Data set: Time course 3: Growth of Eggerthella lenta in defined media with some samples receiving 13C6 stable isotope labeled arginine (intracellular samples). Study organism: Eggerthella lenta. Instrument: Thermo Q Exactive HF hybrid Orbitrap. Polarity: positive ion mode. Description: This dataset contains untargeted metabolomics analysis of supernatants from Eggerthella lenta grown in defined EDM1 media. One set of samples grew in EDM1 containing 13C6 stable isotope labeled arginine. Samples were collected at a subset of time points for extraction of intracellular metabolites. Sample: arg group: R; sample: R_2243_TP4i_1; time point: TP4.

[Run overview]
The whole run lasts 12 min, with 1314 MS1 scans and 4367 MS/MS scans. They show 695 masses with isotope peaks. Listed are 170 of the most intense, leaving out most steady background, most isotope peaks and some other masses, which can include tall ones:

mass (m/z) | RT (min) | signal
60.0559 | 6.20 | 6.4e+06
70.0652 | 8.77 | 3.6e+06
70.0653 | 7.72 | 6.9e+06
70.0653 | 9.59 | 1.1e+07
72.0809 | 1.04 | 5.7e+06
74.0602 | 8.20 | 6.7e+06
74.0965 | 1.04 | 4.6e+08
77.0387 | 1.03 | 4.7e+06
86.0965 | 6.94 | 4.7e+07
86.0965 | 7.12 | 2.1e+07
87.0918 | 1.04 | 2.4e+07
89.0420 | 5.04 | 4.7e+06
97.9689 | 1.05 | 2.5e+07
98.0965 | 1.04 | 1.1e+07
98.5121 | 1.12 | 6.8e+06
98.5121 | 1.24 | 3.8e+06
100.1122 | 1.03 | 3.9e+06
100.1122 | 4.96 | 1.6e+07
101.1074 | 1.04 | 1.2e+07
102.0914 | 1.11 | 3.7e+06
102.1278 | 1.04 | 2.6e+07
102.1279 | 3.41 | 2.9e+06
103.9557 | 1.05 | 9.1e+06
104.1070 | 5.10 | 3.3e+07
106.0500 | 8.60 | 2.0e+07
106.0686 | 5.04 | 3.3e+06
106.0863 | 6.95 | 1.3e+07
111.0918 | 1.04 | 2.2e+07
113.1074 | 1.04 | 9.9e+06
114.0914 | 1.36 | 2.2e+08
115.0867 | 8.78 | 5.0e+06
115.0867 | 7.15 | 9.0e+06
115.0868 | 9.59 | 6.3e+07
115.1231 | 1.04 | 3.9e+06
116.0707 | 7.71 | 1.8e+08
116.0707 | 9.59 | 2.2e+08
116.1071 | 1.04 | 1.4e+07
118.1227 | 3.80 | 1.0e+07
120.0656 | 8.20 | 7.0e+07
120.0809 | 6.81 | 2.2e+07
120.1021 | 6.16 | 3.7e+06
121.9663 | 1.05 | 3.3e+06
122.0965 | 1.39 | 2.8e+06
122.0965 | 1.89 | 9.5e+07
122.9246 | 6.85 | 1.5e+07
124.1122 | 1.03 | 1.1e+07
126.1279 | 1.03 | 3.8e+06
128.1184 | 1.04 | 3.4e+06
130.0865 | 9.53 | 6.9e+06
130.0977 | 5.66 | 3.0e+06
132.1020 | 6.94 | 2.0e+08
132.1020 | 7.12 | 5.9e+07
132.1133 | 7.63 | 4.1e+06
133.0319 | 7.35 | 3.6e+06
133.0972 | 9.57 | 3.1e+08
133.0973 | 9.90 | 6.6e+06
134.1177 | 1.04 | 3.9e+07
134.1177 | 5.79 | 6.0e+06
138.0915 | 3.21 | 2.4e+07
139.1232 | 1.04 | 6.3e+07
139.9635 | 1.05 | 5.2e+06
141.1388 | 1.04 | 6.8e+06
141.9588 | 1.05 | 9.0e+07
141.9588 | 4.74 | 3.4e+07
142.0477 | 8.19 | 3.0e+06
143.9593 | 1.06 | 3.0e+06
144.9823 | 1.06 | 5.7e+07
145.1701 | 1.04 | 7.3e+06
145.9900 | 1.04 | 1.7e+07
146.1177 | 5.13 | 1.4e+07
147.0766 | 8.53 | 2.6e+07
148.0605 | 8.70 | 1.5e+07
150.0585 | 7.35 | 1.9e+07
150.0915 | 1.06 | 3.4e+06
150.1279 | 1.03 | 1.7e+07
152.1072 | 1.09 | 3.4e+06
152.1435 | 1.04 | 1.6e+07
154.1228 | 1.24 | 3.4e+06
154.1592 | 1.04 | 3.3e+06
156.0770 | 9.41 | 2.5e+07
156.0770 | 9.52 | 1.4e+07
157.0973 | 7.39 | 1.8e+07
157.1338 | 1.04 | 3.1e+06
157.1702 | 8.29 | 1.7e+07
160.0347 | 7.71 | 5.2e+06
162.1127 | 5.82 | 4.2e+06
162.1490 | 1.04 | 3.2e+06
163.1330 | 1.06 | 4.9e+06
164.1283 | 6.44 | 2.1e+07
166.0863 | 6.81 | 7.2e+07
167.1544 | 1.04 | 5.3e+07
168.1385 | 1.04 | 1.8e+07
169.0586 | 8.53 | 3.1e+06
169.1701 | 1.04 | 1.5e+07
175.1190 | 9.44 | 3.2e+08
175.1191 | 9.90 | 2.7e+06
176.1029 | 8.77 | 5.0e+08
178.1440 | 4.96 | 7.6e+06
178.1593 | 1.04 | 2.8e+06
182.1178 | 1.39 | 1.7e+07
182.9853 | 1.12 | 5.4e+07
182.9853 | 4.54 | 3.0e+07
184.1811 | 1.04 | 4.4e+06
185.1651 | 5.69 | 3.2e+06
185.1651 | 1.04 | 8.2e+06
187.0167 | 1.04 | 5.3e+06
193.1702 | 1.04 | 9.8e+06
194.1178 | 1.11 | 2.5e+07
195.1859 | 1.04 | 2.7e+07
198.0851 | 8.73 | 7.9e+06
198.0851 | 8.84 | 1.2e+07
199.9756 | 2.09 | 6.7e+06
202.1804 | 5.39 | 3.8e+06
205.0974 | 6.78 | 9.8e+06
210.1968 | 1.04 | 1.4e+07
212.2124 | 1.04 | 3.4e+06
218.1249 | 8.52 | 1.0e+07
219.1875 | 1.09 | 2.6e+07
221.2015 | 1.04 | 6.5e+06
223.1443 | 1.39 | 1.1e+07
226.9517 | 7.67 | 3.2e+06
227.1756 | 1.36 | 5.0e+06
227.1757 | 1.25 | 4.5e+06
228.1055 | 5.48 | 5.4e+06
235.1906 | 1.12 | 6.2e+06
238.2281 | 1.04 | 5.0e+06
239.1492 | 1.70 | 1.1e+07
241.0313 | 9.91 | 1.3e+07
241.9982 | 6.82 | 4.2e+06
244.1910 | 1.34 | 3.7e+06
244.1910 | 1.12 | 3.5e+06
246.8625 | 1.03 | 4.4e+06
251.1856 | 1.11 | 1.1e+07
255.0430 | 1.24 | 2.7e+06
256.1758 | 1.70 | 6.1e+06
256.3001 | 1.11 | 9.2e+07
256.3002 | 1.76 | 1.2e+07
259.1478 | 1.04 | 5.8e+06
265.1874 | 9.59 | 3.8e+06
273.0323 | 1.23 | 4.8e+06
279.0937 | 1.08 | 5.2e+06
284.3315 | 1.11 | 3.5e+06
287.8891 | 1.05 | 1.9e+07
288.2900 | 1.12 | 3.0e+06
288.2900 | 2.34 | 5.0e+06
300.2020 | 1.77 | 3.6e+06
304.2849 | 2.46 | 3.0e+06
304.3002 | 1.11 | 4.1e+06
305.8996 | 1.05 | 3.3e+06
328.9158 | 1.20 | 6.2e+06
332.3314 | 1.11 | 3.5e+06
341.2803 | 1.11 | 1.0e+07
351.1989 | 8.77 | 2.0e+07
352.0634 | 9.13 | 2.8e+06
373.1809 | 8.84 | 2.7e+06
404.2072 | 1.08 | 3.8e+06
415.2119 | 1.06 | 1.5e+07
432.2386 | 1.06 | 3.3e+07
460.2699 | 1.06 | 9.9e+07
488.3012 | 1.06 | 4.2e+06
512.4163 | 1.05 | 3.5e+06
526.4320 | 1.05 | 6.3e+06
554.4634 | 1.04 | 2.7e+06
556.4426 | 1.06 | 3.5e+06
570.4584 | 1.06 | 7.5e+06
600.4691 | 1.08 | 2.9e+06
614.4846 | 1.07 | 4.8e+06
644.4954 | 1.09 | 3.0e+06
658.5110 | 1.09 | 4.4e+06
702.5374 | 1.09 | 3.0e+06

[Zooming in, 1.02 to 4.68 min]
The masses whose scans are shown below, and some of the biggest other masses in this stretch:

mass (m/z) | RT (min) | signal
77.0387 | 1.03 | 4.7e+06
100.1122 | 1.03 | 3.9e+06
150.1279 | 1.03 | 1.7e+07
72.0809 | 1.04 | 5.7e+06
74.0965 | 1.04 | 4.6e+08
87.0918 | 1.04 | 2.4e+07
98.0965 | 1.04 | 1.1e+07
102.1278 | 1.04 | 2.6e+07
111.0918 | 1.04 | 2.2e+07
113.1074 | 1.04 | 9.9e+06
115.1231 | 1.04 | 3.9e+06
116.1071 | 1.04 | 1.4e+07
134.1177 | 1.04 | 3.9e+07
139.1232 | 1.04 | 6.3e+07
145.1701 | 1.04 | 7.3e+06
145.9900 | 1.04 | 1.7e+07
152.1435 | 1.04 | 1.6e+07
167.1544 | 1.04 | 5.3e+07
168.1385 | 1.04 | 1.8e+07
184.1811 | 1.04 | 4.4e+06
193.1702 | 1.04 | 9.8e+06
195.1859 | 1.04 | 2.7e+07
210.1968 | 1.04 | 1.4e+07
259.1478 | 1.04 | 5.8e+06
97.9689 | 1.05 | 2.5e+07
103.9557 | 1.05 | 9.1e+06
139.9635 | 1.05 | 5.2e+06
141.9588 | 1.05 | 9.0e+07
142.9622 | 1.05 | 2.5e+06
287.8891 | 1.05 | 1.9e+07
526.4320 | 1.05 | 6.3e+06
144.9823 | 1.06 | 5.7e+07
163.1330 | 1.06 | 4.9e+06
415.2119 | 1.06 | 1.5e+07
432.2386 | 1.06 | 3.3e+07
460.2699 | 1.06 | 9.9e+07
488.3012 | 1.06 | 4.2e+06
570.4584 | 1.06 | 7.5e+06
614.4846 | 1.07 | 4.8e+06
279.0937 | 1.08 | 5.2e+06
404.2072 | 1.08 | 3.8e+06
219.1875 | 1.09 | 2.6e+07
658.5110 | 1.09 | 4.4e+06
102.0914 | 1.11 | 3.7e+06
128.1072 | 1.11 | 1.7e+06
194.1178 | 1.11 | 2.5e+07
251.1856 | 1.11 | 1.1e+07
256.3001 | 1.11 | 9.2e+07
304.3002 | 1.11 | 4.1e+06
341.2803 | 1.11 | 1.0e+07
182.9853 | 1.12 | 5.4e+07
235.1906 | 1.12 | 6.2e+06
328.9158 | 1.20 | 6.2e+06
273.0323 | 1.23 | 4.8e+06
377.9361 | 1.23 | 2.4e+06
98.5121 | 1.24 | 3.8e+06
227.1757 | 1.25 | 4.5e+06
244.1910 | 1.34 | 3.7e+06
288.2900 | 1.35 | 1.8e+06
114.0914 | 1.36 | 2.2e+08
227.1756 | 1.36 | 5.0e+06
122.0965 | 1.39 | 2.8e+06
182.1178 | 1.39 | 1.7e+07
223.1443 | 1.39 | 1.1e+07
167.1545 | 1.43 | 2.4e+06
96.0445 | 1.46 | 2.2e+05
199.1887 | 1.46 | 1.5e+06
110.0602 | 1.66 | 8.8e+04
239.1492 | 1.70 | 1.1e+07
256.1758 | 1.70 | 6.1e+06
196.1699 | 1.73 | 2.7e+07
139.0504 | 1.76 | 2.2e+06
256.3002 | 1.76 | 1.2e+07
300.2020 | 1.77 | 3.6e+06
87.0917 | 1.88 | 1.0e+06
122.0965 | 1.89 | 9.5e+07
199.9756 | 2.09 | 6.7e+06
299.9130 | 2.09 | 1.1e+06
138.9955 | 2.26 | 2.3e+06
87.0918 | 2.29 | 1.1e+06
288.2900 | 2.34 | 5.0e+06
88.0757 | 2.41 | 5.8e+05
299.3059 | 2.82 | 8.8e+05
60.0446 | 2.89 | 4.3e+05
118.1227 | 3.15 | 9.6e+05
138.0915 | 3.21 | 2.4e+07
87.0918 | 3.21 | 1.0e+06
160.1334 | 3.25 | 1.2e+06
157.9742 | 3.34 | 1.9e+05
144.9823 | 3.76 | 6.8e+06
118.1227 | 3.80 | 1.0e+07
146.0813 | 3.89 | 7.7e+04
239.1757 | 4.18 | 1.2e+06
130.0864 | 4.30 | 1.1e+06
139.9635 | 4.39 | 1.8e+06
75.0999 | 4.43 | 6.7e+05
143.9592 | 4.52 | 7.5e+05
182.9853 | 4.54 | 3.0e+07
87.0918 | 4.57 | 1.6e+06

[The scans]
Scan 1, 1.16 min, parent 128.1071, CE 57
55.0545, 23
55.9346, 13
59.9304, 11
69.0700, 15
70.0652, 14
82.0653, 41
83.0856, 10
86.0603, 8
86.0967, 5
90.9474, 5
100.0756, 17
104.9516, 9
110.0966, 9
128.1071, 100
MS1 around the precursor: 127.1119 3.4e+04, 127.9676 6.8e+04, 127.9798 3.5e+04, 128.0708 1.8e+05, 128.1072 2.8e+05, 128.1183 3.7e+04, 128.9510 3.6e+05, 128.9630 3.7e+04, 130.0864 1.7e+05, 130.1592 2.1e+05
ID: Ion C7H14NO+, likely [M+H]+ of C7H13NO; structure open. (p = 0.71) The spectrum may be mixed.
Assigned peaks:
55.0545 C4H7+ (loss of C3H7NO)
69.0700 C5H9+ (loss of C2H5NO)
70.0652 C4H8N+ (loss of C3H6O)
82.0653 C5H8N+ (loss of C2H6O)
83.0856 C6H11+ (loss of CH3NO)
86.0603 C4H8NO+ (loss of C3H6)
86.0967 C5H12N+ (loss of C2H2O)
100.0756 C5H10NO+ (loss of C2H4)
110.0966 C7H12N+ (loss of H2O)
128.1071 precursor

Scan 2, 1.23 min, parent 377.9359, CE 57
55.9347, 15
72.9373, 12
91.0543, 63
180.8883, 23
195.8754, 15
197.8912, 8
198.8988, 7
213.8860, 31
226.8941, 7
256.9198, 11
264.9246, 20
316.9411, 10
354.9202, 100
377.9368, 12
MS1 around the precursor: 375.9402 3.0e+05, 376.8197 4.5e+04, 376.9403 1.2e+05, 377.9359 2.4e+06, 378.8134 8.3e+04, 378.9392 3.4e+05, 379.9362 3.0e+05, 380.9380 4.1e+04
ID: Likely inorganic or metal-containing ion. (p = 0.80)

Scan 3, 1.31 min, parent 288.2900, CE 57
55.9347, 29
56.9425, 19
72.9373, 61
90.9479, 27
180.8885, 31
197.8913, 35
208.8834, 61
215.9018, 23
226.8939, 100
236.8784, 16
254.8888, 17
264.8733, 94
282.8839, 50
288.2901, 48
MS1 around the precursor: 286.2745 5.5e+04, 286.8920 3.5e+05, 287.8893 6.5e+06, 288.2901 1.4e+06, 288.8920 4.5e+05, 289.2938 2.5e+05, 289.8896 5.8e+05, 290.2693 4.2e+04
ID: Ion formula C17H38NO2+; adduct and structure open. Some main peaks are unassigned, so the spectrum may be mixed. The spectrum may be mixed.

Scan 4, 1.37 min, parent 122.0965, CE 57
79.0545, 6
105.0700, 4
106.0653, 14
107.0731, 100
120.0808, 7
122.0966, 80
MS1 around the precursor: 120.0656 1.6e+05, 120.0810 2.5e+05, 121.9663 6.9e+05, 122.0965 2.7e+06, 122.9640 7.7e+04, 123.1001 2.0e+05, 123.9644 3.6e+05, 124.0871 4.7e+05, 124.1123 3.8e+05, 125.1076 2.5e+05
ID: Ion formula C8H12N+; adduct and structure open. (p = 1.00).
Assigned peaks:
79.0545 C6H7+ (loss of C2H5N)
105.0700 C8H9+ (loss of NH3)
106.0653 C7H8N+ (loss of CH4)
107.0731 C7H9N+•
122.0966 precursor

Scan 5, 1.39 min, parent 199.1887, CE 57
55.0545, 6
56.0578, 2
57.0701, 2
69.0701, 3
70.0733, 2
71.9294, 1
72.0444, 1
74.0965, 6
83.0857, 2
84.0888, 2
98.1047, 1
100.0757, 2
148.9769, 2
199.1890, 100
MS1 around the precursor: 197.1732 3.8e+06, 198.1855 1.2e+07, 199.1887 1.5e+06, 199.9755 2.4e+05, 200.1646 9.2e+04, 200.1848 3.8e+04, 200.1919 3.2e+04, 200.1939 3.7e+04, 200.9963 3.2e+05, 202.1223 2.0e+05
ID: [M+H]+ of C12H23NO; best candidate, uncertain: Azacyclotridecan-2-one, O=C1CCCCCCCCCCCN1. What was isolated is the M+1 isotope of that ion. (p = 0.59)

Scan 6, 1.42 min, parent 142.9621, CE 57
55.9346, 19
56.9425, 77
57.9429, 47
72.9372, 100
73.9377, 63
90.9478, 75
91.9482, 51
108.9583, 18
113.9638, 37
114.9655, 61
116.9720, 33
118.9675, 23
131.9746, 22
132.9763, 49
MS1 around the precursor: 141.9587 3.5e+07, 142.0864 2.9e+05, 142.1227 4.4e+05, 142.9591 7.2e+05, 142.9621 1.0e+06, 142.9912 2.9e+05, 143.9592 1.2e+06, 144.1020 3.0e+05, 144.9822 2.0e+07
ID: Likely inorganic or metal-containing ion. (p = 0.80) The spectrum may be mixed.

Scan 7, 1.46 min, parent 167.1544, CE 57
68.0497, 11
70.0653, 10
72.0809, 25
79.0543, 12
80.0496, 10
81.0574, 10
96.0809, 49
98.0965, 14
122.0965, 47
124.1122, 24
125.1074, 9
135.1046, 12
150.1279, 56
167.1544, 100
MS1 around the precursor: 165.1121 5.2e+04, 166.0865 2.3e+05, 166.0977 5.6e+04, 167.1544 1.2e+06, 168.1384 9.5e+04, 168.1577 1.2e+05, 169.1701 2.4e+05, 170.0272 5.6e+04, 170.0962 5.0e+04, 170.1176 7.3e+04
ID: Ion formula C10H19N2+; adduct and structure open. (p = 0.99).
Assigned peaks:
68.0497 C4H6N+ (loss of C6H13N)
70.0653 C4H8N+ (loss of C6H11N)
72.0809 C4H10N+ (loss of C6H9N)
79.0543 C6H7+ (loss of C4H12N2)
80.0496 C5H6N+ (loss of C5H13N)
96.0809 C6H10N+ (loss of C4H9N)
98.0965 C6H12N+ (loss of C4H7N)
122.0965 C8H12N+ (loss of C2H7N)
124.1122 C8H14N+ (loss of C2H5N)
125.1074 C7H13N2+ (loss of C3H6)
135.1046 C9H13N+•
150.1279 C10H16N+ (loss of NH3)
167.1544 precursor

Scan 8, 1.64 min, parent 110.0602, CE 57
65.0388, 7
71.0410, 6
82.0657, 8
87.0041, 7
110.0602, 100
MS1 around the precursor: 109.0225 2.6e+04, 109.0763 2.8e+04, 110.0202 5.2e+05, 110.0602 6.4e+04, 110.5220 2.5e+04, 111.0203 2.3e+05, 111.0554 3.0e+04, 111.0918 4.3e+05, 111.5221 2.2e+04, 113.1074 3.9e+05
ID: Ion formula C6H8NO+; adduct and structure open. (p = 0.95).
Possible structures for C6H7NO [M+H]+ (probability):
N-penta-2,3,4-trien-2-ylformamide, C=C=C=C(C)NC=O 0.06
6-azabicyclo[3.2.0]hept-3-en-7-one, O=C1NC2C=CCC12 0.03
Vince lactam, O=C1NC2C=CC1C2 0.03
other 0.88
Assigned peaks:
65.0388 C5H5+ (loss of CH3NO)
82.0657 C5H8N+ (loss of CO)
110.0602 precursor

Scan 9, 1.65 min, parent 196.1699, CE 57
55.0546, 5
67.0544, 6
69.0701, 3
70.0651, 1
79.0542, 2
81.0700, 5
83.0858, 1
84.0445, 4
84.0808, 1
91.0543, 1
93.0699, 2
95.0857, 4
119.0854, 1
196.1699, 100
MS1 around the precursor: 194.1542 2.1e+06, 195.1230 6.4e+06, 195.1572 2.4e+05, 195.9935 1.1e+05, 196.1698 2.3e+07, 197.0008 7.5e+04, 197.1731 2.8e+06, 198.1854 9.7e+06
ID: Ion C12H22NO+, likely [M+H]+ of C12H21NO; structure open. (p = 0.74).
Possible structures for C12H21NO [M+H]+ (probability):
5-[(E)-oct-1-enyl]pyrrolidin-2-one, CCCCCCC=CC1CCC(=O)N1 0.16
other 0.84
Assigned peaks:
55.0546 C4H7+
67.0544 C5H7+
69.0701 C5H9+
70.0651 C4H8N+
79.0542 C6H7+
81.0700 C6H9+
83.0858 C6H11+
84.0445 C4H6NO+
84.0808 C5H10N+
91.0543 C7H7+
93.0699 C7H9+
95.0857 C7H11+
119.0854 C9H11+
196.1699 precursor

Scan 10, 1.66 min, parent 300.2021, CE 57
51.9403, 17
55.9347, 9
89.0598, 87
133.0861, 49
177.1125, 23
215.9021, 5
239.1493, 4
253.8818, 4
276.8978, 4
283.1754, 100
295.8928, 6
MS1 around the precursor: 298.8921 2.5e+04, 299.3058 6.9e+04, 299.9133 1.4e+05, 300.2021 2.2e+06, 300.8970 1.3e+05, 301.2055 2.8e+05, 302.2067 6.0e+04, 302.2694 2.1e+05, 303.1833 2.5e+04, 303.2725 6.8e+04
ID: Best structure, with high confidence: Hexaethylene glycol, OCCOCCOCCOCCOCCOCCO (C12H26O7, [M+NH4]+). (p = 0.91).
Possible structures for C12H26O7 [M+NH4]+ (probability):
Hexaethylene glycol, OCCOCCOCCOCCOCCOCCO 0.91
other 0.09
Assigned peaks:
89.0598 C4H9O2+ (piece *CCOCCO)
133.0861 C6H13O3+ (piece *CCOCCOCCO)
239.1493 C10H23O6+ (piece *OCCOCCOCCOCCOCCO)
283.1754 C12H27O7+ (loss of NH3)

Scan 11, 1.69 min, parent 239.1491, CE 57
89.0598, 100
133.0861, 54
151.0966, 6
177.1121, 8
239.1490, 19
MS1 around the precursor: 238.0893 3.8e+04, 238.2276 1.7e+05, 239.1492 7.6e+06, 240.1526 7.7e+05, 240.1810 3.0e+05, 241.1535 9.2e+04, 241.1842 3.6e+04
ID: Ion formula C10H23O6+; adduct and structure open. (p = 1.00). Class: Organooxygen compounds.
Assigned peaks:
89.0598 C4H9O2+
133.0861 C6H13O3+
151.0966 C6H15O4+ (loss of C4H8O2)
177.1121 C8H17O4+ (loss of C2H6O2)
239.1490 precursor

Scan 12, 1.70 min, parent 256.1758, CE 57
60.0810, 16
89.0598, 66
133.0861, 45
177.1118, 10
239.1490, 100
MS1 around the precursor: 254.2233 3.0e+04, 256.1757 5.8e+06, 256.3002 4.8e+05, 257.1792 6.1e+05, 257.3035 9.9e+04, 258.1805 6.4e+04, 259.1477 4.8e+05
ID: Best structure, with high confidence: pentaethylene glycol, OCCOCCOCCOCCOCCO (C10H22O6, [M+NH4]+). (p = 0.90).
Possible structures for C10H22O6 [M+NH4]+ (probability):
pentaethylene glycol, OCCOCCOCCOCCOCCO 0.90
other 0.10
Assigned peaks:
89.0598 C4H9O2+ (piece *CCOCCO)
133.0861 C6H13O3+ (piece *CCOCCOCCO)
177.1118 C8H17O4+ (piece *CCOCCOCCOCCO)
239.1490 C10H23O6+ (loss of NH3)

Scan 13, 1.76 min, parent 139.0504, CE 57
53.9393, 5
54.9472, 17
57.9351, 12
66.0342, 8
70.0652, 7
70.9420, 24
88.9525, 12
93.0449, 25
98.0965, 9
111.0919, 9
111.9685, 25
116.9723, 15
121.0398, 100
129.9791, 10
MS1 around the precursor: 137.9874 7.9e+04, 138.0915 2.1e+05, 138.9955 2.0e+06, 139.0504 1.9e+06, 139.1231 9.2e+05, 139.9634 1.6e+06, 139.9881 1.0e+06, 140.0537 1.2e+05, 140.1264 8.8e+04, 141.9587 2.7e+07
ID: Ion C6H7N2O2+, likely [M+H]+ of C6H6N2O2; structure open. (p = 0.98).
Possible structures for C6H6N2O2 [M+H]+ (probability):
Urocanic acid, O=C(O)C=Cc1cnc[nH]1 0.19
2-methanimidoyl-1H-pyrrole-3-carboxylic acid, N=Cc1[nH]ccc1C(=O)O 0.04
2-aminonicotinic acid, Nc1ncccc1C(=O)O 0.03
other 0.74
Assigned peaks:
66.0342 C4H4N+ (loss of C2H3NO2)
93.0449 C5H5N2+ (loss of CH2O2)
121.0398 C6H5N2O+ (loss of H2O)

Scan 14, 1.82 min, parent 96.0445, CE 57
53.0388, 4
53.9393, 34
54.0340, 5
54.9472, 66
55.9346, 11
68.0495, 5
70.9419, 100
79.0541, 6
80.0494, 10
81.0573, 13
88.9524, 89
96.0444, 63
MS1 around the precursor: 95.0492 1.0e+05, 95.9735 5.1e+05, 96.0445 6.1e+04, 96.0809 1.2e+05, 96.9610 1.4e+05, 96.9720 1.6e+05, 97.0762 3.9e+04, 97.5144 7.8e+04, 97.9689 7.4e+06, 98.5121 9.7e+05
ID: Ion formula C5H6NO+; adduct and structure open. Possibly formed in the source. Some main peaks are unassigned, so the spectrum may be mixed. The spectrum may be mixed.

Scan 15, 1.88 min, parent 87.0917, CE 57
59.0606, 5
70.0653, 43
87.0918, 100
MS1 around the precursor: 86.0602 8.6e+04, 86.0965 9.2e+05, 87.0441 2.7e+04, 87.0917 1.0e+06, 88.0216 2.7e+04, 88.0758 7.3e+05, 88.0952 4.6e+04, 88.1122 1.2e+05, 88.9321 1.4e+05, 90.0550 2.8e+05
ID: Ion C4H11N2+, likely [M+H]+ of C4H10N2; structure open. (p = 0.95).
Possible structures for C4H10N2 [M+H]+ (probability):
Piperazine, C1CNCCN1 0.35
pyrrolidin-3-amine, NC1CCNC1 0.20
other 0.45
Assigned peaks:
59.0606 C2H7N2+ (loss of C2H4)
70.0653 C4H8N+ (loss of NH3)
87.0918 precursor

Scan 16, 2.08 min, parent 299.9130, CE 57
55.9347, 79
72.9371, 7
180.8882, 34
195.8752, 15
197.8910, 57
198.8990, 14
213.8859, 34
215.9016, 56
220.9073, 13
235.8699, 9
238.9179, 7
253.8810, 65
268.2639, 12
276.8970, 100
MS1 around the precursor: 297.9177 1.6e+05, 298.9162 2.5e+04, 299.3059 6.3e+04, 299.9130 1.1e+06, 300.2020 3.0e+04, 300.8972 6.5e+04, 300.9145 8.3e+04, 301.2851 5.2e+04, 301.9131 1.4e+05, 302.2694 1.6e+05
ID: Likely inorganic or metal-containing ion. (p = 0.80)

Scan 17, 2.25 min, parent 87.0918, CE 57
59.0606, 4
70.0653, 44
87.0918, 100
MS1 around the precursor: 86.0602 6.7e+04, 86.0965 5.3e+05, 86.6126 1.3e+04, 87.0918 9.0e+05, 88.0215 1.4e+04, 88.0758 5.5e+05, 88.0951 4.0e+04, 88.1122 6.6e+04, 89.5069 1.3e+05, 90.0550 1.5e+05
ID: [M+H]+ of C4H10N2; best candidate, uncertain: Piperazine, C1CNCCN1. (p = 0.69).
Possible structures for C4H10N2 [M+H]+ (probability):
Piperazine, C1CNCCN1 0.69
pyrrolidin-3-amine, NC1CCNC1 0.04
other 0.27
Assigned peaks:
59.0606 C2H7N2+ (loss of C2H4)
70.0653 C4H8N+ (loss of NH3)
87.0918 precursor

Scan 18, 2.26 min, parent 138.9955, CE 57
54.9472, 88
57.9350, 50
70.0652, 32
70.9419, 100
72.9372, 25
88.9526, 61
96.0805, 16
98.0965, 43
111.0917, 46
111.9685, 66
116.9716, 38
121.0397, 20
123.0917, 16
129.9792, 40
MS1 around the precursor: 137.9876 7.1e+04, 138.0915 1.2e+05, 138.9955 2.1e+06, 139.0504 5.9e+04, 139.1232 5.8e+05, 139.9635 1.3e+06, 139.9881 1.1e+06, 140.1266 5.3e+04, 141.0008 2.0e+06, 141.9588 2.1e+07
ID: Likely inorganic or metal-containing ion. (p = 0.80)

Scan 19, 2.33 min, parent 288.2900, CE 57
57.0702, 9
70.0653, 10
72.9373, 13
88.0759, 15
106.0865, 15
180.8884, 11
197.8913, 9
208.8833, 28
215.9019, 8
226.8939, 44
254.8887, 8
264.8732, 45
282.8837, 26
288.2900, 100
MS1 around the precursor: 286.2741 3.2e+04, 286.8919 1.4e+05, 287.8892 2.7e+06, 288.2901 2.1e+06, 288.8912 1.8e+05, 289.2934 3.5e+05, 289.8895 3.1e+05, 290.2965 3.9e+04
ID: Ion formula C17H38NO2+; adduct and structure open. Some main peaks are unassigned, so the spectrum may be mixed. The spectrum may be mixed.

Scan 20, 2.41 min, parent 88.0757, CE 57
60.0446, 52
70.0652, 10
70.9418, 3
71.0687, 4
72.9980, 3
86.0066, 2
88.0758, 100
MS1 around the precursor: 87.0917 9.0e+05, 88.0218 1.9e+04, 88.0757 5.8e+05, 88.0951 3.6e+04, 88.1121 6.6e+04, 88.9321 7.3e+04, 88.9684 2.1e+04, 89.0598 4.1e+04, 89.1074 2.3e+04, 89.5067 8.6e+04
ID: Ion C4H10NO+, likely [M+H]+ of C4H9NO; structure open. (p = 0.75).
Possible structures for C4H9NO [M+H]+ (probability):
N-ethylacetamide, CCNC(C)=O 0.45
Butyramide, CCCC(N)=O 0.08
other 0.47
Assigned peaks:
60.0446 C2H6NO+ (loss of C2H4)
70.0652 C4H8N+ (loss of H2O)
88.0758 precursor

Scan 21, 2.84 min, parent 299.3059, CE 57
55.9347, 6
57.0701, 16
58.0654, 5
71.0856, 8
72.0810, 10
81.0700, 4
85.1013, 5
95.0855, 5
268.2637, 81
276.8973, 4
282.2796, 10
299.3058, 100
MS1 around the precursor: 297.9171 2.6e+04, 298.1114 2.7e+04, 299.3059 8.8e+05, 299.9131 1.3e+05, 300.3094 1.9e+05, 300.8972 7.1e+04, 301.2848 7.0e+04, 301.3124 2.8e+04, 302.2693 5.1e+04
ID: [M+H]+ of C18H38N2O; a weak lead is N-[3-(methylamino)propyl]tetradecanamide, CCCCCCCCCCCCCC(=O)NCCCNC or something close to it. (p = 0.63).
Assigned peaks:
57.0701 C4H9+
58.0654 C3H8N+
71.0856 C5H11+
72.0810 C4H10N+
81.0700 C6H9+
85.1013 C6H13+
95.0855 C7H11+
268.2637 C17H34NO+ (loss of CH5N)
282.2796 C18H36NO+ (loss of NH3)
299.3058 precursor

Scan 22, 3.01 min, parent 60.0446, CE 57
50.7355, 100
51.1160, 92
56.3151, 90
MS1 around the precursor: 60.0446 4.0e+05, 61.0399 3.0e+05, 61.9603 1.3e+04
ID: Ion formula probably C2H6NO+. Possibly formed in the source. Some main peaks are unassigned, so the spectrum may be mixed.

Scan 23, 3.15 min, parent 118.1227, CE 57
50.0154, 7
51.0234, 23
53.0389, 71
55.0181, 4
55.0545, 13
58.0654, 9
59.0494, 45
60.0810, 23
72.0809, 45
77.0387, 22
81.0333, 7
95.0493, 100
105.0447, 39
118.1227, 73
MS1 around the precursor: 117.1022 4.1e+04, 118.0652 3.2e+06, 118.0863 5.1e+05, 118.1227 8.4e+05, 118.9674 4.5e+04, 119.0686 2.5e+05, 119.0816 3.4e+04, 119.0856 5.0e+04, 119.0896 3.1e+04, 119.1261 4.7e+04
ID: Ion formula C6H16NO+; adduct and structure open. (p = 1.00) The spectrum may be mixed.
Assigned peaks:
53.0389 C4H5+
55.0545 C4H7+
58.0654 C3H8N+ (loss of C3H8O)
59.0494 C3H7O+ (loss of C3H9N)
60.0810 C3H10N+ (loss of C3H6O)
72.0809 C4H10N+ (loss of C2H6O)
118.1227 precursor

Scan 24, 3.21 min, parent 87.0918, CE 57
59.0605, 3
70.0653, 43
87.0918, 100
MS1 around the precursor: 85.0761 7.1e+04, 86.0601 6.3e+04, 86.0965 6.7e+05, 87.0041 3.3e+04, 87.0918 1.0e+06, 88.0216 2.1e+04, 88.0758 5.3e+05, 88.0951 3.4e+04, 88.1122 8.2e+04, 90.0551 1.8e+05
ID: [M+H]+ of C4H10N2; best candidate, uncertain: Piperazine, C1CNCCN1. (p = 0.69).
Possible structures for C4H10N2 [M+H]+ (probability):
Piperazine, C1CNCCN1 0.69
pyrrolidin-3-amine, NC1CCNC1 0.04
other 0.27
Assigned peaks:
59.0605 C2H7N2+ (loss of C2H4)
70.0653 C4H8N+ (loss of NH3)
87.0918 precursor

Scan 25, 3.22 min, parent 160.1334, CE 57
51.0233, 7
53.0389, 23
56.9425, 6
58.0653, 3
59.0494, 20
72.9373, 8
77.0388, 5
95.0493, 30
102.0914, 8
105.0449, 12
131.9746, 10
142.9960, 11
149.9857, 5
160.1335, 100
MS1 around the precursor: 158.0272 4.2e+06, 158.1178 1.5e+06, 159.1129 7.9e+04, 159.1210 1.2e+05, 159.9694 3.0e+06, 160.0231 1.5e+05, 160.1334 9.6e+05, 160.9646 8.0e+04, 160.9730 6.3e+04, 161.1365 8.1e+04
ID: Ion formula probably C8H18NO2+. The spectrum may be mixed.

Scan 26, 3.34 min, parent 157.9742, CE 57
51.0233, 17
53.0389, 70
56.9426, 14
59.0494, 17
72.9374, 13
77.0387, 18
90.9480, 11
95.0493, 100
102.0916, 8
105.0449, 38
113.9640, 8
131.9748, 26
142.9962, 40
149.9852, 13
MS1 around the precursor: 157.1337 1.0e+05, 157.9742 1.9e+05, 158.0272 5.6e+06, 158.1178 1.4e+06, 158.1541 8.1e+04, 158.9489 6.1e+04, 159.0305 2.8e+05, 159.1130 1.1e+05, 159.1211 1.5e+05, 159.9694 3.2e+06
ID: No formula scored well. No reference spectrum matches. The spectrum may be mixed.

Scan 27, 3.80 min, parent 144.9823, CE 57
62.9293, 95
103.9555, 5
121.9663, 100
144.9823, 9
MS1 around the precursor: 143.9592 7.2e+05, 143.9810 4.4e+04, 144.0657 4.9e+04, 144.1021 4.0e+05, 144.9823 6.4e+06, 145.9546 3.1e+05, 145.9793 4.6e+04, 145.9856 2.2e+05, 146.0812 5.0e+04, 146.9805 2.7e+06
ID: Likely inorganic or metal-containing ion. (p = 0.80)

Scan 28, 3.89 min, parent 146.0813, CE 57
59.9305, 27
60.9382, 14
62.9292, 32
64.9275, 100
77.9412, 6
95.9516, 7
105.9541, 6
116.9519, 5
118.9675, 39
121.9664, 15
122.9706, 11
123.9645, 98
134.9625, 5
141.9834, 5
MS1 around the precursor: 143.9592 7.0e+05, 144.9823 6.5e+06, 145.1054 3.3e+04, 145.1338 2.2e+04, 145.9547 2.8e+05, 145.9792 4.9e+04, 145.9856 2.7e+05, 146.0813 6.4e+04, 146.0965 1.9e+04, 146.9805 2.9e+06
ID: Likely inorganic or metal-containing ion. A better scan would help confirm this. (p = 0.78) The spectrum may be mixed.

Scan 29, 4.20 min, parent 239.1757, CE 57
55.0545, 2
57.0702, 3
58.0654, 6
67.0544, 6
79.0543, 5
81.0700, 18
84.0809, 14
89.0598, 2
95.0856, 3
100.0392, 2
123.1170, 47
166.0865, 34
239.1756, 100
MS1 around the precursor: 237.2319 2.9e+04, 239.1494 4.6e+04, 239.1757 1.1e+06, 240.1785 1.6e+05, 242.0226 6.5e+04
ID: Ion formula C13H23N2O2+; adduct and structure open. (p = 1.00).
Assigned peaks:
55.0545 C4H7+
57.0702 C4H9+
58.0654 C3H8N+
67.0544 C5H7+
79.0543 C6H7+
81.0700 C6H9+
84.0809 C5H10N+
95.0856 C7H11+
100.0392 C4H6NO2+
123.1170 C9H15+
166.0865 C9H12NO2+ (loss of C4H11N)
239.1756 precursor

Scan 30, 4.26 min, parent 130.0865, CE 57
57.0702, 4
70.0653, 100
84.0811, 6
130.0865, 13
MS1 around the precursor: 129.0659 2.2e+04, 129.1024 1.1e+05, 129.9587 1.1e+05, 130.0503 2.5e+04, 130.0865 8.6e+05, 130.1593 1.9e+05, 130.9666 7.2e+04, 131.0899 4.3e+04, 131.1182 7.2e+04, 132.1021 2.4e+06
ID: Ion formula C6H12NO2+; adduct and structure open. (p = 1.00).
Possible structures for C6H11NO2 [M+H]+ (probability):
O=C(O)CC1CCCN1 0.11
other 0.89
Assigned peaks:
57.0702 C4H9+ (loss of C2H3NO2)
70.0653 C4H8N+ (loss of C2H4O2)
84.0811 C5H10N+ (loss of CH2O2)
130.0865 precursor

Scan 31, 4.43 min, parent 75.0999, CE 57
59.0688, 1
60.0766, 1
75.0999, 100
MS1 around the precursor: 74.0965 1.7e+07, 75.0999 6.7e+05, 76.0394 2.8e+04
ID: Ion formula C4H12N+; adduct and structure open. What was isolated is the M+1 isotope of that ion.

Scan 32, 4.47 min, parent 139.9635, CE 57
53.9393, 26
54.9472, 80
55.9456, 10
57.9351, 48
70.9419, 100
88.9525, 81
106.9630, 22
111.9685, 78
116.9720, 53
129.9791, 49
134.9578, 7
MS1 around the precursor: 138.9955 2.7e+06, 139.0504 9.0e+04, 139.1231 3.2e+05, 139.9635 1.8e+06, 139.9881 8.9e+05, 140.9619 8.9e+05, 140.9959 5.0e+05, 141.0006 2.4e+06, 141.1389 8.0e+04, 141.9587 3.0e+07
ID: Likely inorganic or metal-containing ion. (p = 0.80)

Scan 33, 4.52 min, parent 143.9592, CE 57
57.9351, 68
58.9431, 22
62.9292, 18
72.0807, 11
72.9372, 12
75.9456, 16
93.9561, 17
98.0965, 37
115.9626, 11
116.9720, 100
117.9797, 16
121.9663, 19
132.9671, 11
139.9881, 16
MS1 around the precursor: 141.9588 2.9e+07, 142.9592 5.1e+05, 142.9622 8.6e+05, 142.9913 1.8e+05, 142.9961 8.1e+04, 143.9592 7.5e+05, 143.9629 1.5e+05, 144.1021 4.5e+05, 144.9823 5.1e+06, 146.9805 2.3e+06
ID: Likely inorganic or metal-containing ion. (p = 0.80)

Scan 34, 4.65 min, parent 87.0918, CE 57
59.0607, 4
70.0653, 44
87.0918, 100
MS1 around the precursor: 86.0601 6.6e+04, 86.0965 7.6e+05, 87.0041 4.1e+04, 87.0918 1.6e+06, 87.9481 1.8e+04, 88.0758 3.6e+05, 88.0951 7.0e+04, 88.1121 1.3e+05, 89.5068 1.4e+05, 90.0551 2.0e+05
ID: [M+H]+ of C4H10N2; best candidate, uncertain: Piperazine, C1CNCCN1. (p = 0.69).
Possible structures for C4H10N2 [M+H]+ (probability):
Piperazine, C1CNCCN1 0.69
pyrrolidin-3-amine, NC1CCNC1 0.04
other 0.27
Assigned peaks:
59.0607 C2H7N2+ (loss of C2H4)
70.0653 C4H8N+ (loss of NH3)
87.0918 precursor

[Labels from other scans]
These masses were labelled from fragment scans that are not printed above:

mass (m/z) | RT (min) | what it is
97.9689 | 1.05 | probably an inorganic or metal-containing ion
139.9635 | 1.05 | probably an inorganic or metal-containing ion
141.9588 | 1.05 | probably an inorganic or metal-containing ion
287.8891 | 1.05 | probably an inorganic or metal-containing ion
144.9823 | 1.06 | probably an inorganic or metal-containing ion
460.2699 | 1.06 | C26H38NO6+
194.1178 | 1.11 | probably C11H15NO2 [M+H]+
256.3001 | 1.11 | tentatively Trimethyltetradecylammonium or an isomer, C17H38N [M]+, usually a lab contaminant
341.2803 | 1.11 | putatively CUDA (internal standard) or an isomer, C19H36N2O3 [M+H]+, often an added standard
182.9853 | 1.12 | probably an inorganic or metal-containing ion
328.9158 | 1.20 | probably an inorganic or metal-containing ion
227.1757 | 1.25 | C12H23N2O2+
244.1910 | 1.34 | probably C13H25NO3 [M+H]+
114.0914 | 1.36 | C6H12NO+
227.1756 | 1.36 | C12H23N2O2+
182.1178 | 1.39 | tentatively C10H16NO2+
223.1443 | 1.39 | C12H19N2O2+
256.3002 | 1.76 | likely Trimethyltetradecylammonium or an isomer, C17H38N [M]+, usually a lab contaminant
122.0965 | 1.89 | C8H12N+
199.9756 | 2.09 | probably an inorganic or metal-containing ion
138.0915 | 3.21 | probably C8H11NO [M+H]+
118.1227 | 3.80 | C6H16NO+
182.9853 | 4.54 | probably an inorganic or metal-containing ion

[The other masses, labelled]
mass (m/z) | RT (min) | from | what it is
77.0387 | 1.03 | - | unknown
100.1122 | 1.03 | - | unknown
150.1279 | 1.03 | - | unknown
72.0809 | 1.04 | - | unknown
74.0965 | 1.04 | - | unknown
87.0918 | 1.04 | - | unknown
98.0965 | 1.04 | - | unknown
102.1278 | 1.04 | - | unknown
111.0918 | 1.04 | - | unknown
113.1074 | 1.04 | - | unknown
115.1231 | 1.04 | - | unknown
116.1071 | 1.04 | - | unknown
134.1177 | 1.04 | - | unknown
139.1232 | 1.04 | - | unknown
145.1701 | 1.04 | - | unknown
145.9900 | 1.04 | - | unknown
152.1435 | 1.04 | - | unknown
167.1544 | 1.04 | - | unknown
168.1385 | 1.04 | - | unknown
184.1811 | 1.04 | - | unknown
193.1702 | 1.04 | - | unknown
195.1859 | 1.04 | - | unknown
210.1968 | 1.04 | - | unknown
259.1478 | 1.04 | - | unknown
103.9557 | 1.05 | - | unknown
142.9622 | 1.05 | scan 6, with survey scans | probably an isotope peak of 141.9588
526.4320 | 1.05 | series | probably an ethoxylated polymer, one of a series 44.026 Da apart in neutral mass
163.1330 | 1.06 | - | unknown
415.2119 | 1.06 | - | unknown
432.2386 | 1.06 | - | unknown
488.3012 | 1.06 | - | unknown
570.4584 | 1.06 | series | probably an ethoxylated polymer, one of a series 44.026 Da apart in neutral mass
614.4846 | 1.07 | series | probably an ethoxylated polymer, one of a series 44.026 Da apart in neutral mass
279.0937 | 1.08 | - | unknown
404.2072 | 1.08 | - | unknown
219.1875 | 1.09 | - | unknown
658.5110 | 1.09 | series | probably an ethoxylated polymer, one of a series 44.026 Da apart in neutral mass
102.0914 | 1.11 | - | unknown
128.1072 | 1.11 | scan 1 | probably C7H13NO [M+H]+ (the spectrum may be mixed), in a PEG-type series, so probably a contaminant
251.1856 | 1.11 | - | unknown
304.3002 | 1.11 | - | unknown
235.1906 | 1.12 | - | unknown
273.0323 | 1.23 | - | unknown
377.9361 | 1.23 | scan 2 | probably an inorganic or metal-containing ion
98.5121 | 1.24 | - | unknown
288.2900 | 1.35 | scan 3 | probably C17H38NO2+ (the spectrum may be mixed)
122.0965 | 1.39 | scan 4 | C8H12N+
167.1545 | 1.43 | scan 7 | C10H19N2+
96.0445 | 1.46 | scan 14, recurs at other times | probably C5H6NO+ (the spectrum may be mixed) (perhaps background, or a peak's tail)
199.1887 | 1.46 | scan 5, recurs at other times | perhaps an isotope peak of C12H24NO+ (perhaps background, or a peak's tail)
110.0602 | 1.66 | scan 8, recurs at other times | C6H8NO+ (perhaps background, or a peak's tail)
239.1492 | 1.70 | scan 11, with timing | probably [M+H]+ of the molecule that gives 256.1758 (pentaethylene glycol), usually a lab contaminant
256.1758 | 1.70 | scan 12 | pentaethylene glycol, C10H22O6 [M+NH4]+, usually a lab contaminant
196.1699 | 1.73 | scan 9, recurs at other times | probably C12H21NO [M+H]+ (perhaps background, or a peak's tail)
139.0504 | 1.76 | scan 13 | probably C6H6N2O2 [M+H]+
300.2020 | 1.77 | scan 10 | Hexaethylene glycol, C12H26O7 [M+NH4]+, usually a lab contaminant
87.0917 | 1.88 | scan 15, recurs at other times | probably C4H10N2 [M+H]+ (perhaps background, or a peak's tail)
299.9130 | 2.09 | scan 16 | probably an inorganic or metal-containing ion
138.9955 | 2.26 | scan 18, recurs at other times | probably an inorganic or metal-containing ion (perhaps background, or a peak's tail)
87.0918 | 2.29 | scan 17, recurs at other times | tentatively Piperazine, C4H10N2 [M+H]+ (perhaps background, or a peak's tail)
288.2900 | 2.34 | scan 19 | probably C17H38NO2+ (the spectrum may be mixed)
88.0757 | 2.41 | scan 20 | probably C4H9NO [M+H]+
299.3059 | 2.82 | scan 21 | tentatively N-[3-(methylamino)propyl]tetradecanamide or an isomer, C18H38N2O [M+H]+, usually a lab contaminant
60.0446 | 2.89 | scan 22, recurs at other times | tentatively C2H6NO+ (the spectrum may be mixed) (perhaps background, or a peak's tail)
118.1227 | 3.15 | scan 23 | C6H16NO+ (the spectrum may be mixed)
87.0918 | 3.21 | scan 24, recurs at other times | tentatively Piperazine, C4H10N2 [M+H]+ (perhaps background, or a peak's tail)
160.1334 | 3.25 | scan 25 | tentatively C8H18NO2+ (the spectrum may be mixed)
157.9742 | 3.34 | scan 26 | unknown
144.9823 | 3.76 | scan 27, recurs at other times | probably an inorganic or metal-containing ion (perhaps background, or a peak's tail)
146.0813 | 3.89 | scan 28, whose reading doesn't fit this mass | unknown
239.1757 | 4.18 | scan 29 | C13H23N2O2+
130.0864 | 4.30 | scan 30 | C6H12NO2+
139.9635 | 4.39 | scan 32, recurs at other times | probably an inorganic or metal-containing ion (perhaps background, or a peak's tail)
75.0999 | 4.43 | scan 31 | perhaps an isotope peak of C4H12N+
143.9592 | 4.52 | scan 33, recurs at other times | probably an inorganic or metal-containing ion (perhaps background, or a peak's tail)
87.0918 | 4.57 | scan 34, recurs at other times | tentatively Piperazine, C4H10N2 [M+H]+ (perhaps background, or a peak's tail)

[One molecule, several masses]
- At 1.70 min, 2 masses probably come from one molecule, pentaethylene glycol (C10H22O6), usually a lab contaminant: 256.1758 [M+NH4]+ and 239.1492 [M+H]+.